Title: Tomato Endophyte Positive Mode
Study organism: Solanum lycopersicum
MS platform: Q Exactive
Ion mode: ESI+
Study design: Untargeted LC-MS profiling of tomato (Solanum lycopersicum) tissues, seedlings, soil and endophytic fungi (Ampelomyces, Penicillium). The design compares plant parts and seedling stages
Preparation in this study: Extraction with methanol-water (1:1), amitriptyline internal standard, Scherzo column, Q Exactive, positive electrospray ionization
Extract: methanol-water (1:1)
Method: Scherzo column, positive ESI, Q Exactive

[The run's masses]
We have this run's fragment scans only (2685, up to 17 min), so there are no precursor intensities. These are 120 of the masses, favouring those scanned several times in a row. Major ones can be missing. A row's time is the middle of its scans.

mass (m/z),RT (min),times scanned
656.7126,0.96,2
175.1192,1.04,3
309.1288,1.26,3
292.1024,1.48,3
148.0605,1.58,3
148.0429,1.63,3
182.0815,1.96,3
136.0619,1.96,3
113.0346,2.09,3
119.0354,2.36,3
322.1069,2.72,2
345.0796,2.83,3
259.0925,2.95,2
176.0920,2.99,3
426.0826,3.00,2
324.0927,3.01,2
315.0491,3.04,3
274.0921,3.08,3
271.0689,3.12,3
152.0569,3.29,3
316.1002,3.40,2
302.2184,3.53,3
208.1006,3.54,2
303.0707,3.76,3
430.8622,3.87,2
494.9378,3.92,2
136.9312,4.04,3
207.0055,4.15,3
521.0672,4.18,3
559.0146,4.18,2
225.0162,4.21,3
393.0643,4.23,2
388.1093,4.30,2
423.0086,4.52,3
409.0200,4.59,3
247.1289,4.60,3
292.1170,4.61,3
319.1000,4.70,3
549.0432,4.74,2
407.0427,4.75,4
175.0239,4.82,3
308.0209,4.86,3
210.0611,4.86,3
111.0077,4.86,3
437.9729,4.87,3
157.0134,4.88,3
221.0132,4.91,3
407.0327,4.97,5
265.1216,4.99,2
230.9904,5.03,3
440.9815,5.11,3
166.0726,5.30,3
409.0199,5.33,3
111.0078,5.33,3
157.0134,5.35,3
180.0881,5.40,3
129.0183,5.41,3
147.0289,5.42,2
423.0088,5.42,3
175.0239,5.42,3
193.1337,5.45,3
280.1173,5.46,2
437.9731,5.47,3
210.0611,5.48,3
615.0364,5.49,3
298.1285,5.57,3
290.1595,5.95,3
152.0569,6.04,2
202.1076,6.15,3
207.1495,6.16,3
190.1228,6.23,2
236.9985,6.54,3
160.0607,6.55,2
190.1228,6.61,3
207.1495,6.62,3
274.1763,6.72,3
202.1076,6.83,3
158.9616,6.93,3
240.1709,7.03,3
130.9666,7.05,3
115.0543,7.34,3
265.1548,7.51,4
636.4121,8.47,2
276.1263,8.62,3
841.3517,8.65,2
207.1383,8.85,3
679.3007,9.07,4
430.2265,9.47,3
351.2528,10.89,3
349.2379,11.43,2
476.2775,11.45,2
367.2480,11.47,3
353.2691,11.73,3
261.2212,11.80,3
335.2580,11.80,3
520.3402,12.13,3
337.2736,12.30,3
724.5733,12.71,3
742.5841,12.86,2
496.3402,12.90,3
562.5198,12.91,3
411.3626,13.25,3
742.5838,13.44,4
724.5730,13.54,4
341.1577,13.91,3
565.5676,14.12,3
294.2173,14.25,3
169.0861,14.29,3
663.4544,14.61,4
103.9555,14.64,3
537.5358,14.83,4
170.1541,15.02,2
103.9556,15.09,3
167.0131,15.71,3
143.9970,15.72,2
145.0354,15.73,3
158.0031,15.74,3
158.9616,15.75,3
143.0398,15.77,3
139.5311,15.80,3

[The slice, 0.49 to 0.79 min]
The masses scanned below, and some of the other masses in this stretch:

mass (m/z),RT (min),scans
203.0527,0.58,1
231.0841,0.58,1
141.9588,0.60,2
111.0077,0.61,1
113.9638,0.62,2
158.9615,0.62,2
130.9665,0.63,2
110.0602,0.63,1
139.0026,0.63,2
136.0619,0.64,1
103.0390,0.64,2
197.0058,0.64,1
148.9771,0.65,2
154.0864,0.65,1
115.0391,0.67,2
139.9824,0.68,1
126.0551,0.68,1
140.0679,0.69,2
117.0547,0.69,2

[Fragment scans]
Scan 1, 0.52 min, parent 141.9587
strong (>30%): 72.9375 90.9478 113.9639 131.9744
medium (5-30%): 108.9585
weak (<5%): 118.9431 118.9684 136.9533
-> Likely inorganic or metal-containing ion. Estimated probability 0.80.

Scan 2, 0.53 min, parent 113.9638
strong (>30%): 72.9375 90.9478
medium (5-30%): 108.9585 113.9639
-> Reads as iron adduct ion (FeC2H4NO+). Estimated probability 0.97.

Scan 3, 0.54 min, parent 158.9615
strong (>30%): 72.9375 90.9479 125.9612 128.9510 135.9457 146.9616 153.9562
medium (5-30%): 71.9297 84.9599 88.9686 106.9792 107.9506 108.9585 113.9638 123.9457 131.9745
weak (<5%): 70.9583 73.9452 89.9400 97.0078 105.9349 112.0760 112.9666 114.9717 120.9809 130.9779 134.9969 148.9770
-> Likely salt cluster ion. Estimated probability 0.80.

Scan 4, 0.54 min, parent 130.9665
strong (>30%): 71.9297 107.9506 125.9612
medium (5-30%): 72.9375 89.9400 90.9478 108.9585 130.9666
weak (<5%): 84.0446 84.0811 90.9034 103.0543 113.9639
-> Likely inorganic or metal-containing ion. Estimated probability 0.80.

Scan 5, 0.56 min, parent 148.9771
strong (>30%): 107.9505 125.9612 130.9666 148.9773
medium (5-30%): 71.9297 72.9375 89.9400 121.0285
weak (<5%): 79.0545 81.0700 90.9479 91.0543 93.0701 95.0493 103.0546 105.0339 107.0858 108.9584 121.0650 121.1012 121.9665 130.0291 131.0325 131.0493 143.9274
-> Reads as iron adduct ion (FeC2H7NO3+). Estimated probability 0.97.

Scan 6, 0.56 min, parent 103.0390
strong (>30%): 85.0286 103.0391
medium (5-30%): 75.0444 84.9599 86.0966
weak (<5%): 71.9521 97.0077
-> Neutral losses: H2O to 85.0286, CO to 75.0444. Low-mass fragments fit 85.0286 C4H5O2+, 75.0444 C3H7O2+.

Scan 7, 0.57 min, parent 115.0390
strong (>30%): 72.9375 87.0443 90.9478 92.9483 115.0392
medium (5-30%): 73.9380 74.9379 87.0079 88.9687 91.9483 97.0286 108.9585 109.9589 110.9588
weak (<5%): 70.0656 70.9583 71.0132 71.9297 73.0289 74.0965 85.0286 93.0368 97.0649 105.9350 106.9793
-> Ion C5H7O3+, likely [M+H]+ of C5H6O3; structure open. Much of the strong signal is not assigned to this ion.

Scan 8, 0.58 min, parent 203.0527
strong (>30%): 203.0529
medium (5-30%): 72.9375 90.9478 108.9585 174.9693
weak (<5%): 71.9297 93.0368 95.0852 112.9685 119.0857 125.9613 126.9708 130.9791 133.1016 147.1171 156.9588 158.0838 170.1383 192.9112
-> Best ion formula, uncertain: C6H12NaO6+. This ion alone may not settle the call.

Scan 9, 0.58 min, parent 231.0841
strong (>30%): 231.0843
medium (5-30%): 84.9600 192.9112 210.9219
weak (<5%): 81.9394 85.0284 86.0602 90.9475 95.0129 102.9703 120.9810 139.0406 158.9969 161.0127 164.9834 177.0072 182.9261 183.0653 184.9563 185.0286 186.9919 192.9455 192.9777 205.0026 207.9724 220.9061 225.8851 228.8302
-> Likely inorganic or metal-containing ion. A better scan would help confirm this. Estimated probability 0.78.

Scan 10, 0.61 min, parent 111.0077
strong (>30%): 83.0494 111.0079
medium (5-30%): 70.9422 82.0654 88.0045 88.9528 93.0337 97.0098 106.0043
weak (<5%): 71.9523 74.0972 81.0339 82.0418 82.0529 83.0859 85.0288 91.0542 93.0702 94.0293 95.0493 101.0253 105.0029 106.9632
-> Best ion formula, uncertain: C5H3O3+. Possibly formed in the source.

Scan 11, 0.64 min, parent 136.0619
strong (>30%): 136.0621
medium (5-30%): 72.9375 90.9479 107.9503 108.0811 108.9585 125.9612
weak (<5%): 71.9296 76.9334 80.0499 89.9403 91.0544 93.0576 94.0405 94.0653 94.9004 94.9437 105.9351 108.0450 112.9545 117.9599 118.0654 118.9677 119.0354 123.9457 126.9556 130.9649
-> Best ion formula, uncertain: C5H6N5+.

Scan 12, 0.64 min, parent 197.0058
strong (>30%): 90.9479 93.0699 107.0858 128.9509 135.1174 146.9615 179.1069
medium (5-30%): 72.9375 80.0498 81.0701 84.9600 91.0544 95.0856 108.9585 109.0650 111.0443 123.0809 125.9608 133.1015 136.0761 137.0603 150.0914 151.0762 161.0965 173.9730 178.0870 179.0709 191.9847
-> Best ion formula, uncertain: C6H6NaO6+. Much of the strong signal is not assigned to this ion.

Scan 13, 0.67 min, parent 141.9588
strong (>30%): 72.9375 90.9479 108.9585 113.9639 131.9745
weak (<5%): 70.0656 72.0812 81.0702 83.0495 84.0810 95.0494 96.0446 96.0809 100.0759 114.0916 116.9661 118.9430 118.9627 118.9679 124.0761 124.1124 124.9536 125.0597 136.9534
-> Likely inorganic or metal-containing ion. Estimated probability 0.80.

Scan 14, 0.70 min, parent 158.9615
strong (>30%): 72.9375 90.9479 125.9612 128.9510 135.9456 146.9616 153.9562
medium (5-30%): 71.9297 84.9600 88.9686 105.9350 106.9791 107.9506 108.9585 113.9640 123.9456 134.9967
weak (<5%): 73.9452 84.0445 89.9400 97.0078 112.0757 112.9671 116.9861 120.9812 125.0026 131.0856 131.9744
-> Likely salt cluster ion. Estimated probability 0.80.

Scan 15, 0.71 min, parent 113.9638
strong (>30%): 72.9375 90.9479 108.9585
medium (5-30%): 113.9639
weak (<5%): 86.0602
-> Reads as iron adduct ion (FeC2H4NO+). Estimated probability 0.97.

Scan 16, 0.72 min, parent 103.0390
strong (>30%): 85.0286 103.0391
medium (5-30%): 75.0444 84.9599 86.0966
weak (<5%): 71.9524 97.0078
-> Neutral losses: H2O to 85.0286, CO to 75.0444. Low-mass fragments fit 85.0286 C4H5O2+, 75.0444 C3H7O2+.

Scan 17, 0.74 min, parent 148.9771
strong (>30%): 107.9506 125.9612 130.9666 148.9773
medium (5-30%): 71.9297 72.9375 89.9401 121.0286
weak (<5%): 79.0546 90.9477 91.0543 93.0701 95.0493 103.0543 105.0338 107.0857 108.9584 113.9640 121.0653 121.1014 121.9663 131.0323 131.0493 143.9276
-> Reads as iron adduct ion (FeC2H7NO3+). Estimated probability 0.97.

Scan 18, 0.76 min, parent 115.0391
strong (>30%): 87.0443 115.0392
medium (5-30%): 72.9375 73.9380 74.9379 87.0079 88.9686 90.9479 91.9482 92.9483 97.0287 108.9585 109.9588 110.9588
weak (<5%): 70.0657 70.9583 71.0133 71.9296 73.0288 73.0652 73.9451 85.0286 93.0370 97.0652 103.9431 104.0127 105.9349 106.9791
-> Ion C5H7O3+, likely [M+H]+ of C5H6O3; structure open.

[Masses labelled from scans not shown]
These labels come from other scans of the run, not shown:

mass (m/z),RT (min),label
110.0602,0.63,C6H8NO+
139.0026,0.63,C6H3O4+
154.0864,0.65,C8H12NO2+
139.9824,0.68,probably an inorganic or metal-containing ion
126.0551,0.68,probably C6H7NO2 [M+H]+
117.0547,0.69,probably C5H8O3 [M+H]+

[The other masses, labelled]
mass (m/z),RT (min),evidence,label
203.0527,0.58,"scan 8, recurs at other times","tentatively C6H12NaO6+ (perhaps background, or a peak's tail)"
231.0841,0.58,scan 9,probably an inorganic or metal-containing ion
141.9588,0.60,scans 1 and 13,probably an inorganic or metal-containing ion
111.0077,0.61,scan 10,tentatively C5H3O3+
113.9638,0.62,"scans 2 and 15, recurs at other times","probably an iron adduct ion (perhaps background, or a peak's tail)"
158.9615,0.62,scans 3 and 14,probably a salt cluster ion
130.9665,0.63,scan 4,probably an inorganic or metal-containing ion
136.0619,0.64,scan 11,tentatively C5H6N5+
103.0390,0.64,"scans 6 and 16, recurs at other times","no label (perhaps background, or a peak's tail)"
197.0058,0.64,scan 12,tentatively C6H6NaO6+ (the spectrum may be mixed)
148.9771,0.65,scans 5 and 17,probably an iron adduct ion
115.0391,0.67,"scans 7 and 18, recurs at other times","probably C5H6O3 [M+H]+ (the spectrum may be mixed) (perhaps background, or a peak's tail)"
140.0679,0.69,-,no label